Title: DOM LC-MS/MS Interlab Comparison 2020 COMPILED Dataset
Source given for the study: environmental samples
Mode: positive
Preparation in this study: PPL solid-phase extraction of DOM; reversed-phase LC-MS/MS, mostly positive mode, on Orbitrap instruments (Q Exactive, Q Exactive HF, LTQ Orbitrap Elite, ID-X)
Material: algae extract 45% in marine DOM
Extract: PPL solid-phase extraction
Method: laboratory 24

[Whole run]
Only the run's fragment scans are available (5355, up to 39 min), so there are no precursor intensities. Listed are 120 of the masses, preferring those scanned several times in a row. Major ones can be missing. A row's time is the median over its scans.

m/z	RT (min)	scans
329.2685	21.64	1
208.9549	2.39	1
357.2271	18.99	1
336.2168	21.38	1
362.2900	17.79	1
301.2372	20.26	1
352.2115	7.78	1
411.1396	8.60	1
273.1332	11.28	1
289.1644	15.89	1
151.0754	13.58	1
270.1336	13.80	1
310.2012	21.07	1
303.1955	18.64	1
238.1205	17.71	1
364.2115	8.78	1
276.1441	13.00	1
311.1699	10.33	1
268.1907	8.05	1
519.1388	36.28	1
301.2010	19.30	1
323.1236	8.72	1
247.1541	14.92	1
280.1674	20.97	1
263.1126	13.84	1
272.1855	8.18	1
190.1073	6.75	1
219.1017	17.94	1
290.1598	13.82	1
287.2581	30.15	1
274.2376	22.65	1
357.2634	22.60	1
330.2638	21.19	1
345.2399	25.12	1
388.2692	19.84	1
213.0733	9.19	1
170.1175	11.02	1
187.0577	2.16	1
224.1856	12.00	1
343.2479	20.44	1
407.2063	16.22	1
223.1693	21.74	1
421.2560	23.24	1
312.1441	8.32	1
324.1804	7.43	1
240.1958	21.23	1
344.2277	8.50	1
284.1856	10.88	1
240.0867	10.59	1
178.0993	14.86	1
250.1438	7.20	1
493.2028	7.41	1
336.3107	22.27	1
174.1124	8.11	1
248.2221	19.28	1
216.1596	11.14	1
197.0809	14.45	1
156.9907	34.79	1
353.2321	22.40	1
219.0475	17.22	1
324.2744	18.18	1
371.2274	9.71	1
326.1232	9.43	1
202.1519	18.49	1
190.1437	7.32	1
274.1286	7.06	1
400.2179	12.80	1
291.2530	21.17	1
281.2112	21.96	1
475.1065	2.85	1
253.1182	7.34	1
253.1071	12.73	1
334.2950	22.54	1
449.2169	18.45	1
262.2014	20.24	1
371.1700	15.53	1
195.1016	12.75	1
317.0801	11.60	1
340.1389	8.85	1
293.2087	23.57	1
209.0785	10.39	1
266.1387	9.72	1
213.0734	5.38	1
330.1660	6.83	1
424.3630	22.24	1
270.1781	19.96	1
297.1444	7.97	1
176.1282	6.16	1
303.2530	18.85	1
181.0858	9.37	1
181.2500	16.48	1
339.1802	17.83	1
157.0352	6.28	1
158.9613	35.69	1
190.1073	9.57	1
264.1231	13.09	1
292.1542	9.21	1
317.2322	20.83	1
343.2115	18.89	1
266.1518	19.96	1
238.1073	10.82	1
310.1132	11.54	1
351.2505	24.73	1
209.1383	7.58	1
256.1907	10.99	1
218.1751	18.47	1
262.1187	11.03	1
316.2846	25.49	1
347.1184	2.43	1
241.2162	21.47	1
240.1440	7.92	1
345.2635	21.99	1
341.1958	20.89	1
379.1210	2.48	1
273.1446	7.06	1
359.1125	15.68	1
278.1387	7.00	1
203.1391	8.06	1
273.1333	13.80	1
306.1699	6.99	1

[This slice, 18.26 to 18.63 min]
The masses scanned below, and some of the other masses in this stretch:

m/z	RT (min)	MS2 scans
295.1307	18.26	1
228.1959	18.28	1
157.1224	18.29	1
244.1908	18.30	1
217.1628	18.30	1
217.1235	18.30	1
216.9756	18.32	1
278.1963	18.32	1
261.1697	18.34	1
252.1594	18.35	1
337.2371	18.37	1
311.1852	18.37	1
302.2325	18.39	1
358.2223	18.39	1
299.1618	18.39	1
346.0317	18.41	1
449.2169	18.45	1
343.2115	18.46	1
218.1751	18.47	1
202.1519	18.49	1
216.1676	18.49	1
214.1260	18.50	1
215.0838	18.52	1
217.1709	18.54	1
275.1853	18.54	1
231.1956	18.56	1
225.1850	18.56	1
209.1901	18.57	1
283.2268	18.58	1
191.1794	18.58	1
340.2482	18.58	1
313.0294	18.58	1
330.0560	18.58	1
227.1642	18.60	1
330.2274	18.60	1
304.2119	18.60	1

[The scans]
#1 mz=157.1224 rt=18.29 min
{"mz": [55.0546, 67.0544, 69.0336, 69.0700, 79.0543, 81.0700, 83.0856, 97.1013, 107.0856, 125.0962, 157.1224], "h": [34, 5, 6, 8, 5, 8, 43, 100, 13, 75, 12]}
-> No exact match. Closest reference: Azelaic acid, O=C(O)CCCCCCCC(=O)O ([M+H]+ 189.1121), shifted by -31.9898 (-O2). Likely C9H16O2, observed as [M+H]+. Likely change: two oxygens fewer.

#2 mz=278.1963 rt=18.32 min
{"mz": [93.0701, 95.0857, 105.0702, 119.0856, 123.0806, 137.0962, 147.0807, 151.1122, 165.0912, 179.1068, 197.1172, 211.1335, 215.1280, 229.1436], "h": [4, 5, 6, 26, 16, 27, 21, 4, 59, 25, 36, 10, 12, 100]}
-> Ion C13H28NO5+, likely [M+NH4]+ of C13H24O5; structure open. (p = 0.99)

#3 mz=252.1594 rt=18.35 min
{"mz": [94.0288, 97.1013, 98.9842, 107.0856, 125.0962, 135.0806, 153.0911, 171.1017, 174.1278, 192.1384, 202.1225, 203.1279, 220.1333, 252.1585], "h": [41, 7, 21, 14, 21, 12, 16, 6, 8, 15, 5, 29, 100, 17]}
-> Assigned product ions: 220.1333 C13H18NO2+, 94.0288 C5H4NO+. Ion C14H22NO3+, likely [M+H]+ of C14H21NO3; structure open. (p = 1.00)

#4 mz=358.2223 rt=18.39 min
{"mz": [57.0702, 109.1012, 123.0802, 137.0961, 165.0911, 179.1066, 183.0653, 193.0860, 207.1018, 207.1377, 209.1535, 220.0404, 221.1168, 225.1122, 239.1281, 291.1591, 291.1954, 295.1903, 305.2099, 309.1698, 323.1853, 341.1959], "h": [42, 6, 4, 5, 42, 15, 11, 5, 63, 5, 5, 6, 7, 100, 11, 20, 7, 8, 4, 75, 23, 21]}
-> Ion C18H32NO6+, likely [M+NH4]+ of C18H28O6; structure open. (p = 0.97)

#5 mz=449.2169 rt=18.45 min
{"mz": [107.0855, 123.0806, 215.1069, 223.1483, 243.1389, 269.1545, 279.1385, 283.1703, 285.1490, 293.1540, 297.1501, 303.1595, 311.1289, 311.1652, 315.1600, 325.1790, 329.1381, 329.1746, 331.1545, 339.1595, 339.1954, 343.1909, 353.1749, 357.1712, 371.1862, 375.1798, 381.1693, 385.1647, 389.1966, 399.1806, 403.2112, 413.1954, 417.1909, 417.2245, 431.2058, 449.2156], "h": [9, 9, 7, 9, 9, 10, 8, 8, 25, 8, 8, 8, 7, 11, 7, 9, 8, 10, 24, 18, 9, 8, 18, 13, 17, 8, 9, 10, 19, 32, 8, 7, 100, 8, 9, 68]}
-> Assigned product ions: 417.1909 C23H29O7+, 399.1806 C23H27O6+. Ion C24H33O8+, likely [M+H]+ of C24H32O8; structure open. (p = 0.86)

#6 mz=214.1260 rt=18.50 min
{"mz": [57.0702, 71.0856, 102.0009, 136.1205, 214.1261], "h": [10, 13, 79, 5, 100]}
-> Assigned product ions: 102.0009 C3H4NOS+, 71.0856 C5H11+, 57.0702 C4H9+. Octhilinone, CCCCCCCCn1sccc1=O; C11H19NOS, [M+H]+. No standard was run. (p = 0.95).
Possible structures for C11H19NOS [M+H]+ (probability):
Octhilinone, CCCCCCCCn1sccc1=O, p=0.95
not listed, p=0.05

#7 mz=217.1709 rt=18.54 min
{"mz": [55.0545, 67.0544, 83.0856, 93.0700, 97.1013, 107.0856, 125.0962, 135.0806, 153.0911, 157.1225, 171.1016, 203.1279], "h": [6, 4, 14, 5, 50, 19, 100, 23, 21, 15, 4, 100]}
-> By mass alone: 107.0856 C8H11+, 97.1013 C7H13+, 93.0700 C7H9+, 83.0856 C6H11+, 55.0545 C4H7+.

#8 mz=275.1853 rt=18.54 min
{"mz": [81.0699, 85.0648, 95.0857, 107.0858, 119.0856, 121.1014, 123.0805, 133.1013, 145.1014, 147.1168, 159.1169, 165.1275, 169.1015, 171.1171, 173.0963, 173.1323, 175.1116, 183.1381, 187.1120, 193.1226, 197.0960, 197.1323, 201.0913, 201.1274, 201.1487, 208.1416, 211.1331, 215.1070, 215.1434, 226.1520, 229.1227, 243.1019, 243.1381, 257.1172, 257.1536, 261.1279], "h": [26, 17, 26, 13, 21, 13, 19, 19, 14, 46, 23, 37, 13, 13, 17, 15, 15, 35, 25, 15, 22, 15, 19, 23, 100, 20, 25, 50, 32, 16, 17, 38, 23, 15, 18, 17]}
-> Ion C14H27O5+, likely [M+H]+ of C14H26O5; structure open. (p = 0.80)

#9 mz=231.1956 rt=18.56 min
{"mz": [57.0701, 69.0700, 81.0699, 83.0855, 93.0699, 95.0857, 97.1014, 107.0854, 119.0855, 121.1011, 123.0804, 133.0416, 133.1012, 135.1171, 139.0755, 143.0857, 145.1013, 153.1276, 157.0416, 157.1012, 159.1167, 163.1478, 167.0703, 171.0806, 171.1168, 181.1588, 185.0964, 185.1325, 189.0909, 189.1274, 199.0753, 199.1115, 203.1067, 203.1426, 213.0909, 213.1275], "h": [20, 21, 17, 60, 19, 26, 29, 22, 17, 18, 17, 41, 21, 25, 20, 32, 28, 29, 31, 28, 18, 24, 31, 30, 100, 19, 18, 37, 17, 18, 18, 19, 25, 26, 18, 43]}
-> Ion C13H27O3+, likely [M+H]+ of C13H26O3; structure open.

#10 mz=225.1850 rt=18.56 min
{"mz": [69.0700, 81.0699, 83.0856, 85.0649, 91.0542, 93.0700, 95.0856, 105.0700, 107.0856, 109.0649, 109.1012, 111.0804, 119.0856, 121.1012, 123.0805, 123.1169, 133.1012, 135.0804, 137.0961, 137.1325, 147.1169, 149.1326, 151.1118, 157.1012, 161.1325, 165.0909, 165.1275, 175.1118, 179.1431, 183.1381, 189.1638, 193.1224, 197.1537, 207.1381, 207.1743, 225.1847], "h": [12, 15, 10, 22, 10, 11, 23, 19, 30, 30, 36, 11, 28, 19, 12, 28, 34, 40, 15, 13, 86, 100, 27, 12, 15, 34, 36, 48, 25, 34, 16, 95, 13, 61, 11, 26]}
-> Ion C14H25O2+, likely [M+H]+ of C14H24O2; structure open. (p = 0.78)

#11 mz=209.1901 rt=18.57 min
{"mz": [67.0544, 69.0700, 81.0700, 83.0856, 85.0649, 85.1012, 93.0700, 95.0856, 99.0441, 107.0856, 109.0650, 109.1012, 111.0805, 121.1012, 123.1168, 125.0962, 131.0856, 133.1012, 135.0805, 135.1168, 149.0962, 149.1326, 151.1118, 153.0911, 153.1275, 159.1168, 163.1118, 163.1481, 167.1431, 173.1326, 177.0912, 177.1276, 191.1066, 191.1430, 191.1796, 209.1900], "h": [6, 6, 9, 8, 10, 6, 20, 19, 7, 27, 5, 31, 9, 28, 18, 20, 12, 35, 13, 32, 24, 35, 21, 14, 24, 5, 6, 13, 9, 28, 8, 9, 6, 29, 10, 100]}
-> Ion C14H25O+, likely [M+H]+ of C14H24O; structure open. (p = 0.87)

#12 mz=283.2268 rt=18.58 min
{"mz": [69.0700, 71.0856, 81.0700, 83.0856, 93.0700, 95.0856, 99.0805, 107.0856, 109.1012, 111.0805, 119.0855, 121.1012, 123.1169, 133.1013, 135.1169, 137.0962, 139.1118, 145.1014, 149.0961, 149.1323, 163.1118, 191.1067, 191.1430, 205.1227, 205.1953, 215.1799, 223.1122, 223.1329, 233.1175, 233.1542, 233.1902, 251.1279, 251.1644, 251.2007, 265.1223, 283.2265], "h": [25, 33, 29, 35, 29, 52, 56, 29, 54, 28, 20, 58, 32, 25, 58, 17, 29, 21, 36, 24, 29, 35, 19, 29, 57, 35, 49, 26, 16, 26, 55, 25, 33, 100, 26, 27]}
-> Ion C17H31O3+, likely [M+H]+ of C17H30O3; structure open. (p = 0.86)

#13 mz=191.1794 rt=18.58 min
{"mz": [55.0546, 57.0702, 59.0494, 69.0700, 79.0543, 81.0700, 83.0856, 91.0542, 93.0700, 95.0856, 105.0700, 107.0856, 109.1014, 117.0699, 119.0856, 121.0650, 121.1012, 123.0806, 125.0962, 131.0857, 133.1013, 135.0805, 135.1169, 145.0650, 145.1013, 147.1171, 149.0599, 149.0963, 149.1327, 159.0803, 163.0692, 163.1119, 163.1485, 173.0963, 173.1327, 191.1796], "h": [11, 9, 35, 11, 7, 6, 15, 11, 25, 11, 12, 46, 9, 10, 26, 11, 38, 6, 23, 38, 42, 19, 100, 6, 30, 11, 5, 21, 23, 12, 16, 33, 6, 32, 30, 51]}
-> Composition C14H23+; not identified further. (p = 0.96)

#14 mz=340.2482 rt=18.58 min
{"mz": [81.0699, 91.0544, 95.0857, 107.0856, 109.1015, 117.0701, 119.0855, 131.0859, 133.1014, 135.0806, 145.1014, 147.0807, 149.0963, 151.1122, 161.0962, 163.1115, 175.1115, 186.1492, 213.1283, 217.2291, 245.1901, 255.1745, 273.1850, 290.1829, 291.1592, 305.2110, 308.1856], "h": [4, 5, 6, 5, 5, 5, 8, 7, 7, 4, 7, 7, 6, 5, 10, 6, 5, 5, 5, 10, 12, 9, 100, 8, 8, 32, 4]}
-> Ion C19H34NO4+, likely [M+NH4]+ of C19H30O4; structure open. (p = 1.00)

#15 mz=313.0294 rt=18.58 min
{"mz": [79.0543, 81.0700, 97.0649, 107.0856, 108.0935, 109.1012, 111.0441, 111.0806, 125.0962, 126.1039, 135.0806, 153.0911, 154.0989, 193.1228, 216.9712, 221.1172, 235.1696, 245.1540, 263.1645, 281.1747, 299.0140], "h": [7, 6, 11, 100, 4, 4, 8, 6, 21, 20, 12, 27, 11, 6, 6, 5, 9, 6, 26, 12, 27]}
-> Candidate ion formulas, none certain: C11H14BrN4O2+, score 0.36. By mass alone: 111.0441 C6H7O2+, 107.0856 C8H11+, 97.0649 C6H9O+, 81.0700 C6H9+, 79.0543 C6H7+.

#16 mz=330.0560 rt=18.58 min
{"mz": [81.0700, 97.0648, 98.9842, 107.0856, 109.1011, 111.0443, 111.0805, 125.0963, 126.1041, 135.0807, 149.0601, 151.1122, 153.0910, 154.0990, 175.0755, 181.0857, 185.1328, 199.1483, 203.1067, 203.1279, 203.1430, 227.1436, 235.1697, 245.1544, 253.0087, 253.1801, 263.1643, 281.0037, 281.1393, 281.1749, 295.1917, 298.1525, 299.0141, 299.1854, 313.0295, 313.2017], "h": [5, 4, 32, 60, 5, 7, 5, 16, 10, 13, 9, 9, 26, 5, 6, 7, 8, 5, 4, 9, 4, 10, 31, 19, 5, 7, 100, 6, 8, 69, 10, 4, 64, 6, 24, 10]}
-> Losses from the precursor: NH3 to 313.0295, CH5N to 299.0141. By mass alone: 125.0963 C8H13O+, 111.0805 C7H11O+, 111.0443 C6H7O2+, 109.1011 C8H13+, 107.0856 C8H11+.

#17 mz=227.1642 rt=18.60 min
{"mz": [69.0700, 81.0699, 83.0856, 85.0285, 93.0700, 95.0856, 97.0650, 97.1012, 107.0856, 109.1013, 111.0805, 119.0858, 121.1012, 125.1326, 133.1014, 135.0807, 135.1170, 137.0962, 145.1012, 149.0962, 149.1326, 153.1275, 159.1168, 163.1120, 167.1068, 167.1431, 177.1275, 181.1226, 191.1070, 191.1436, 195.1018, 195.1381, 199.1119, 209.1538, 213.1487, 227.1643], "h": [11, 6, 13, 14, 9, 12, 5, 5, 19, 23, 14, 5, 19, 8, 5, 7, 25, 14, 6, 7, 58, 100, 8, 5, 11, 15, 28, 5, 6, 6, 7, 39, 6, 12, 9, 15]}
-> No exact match. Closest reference: Methyl jasmonate, CCC=CCC1C(=O)CCC1CC(=O)OC ([M+H]+ 225.1485), shifted by +2.0157 (+H2). Formula C13H22O3, [M+H]+. Reads as two more hydrogens (a reduced form). The link is tentative.

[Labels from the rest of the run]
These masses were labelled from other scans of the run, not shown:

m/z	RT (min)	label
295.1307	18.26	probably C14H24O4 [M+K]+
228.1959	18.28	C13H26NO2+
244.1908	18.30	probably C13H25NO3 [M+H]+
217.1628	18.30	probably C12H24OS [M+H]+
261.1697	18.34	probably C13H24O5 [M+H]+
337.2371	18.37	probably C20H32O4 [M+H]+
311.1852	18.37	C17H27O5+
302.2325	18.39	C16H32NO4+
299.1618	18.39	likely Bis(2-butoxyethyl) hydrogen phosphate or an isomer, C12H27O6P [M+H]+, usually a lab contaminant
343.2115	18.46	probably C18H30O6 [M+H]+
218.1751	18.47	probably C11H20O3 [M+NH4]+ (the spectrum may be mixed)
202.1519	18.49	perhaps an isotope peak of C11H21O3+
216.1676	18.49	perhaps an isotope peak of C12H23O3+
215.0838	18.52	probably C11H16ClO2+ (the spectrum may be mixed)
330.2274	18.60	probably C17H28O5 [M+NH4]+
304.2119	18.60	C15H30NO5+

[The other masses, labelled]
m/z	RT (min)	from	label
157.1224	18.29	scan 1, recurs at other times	probably C9H16O2 [M+H]+ (perhaps background, or a peak's tail)
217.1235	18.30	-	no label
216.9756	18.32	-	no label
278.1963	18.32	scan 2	probably C13H24O5 [M+NH4]+
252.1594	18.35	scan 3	probably C14H21NO3 [M+H]+
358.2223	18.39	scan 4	probably C18H28O6 [M+NH4]+
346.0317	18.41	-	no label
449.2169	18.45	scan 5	probably C24H32O8 [M+H]+
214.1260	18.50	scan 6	Octhilinone, C11H19NOS [M+H]+, usually a lab contaminant
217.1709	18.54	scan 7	no label
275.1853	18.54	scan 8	probably C14H26O5 [M+H]+
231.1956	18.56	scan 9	probably C13H26O3 [M+H]+
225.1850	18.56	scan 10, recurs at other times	probably C14H24O2 [M+H]+ (perhaps background, or a peak's tail)
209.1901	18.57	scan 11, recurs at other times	probably C14H24O [M+H]+ (perhaps background, or a peak's tail)
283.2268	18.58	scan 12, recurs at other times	probably C17H30O3 [M+H]+ (perhaps background, or a peak's tail)
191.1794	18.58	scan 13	C14H23+
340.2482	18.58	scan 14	probably C19H30O4 [M+NH4]+
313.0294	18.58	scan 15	no label
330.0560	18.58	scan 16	no label
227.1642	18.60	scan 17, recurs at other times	probably C13H22O3 [M+H]+ (perhaps background, or a peak's tail)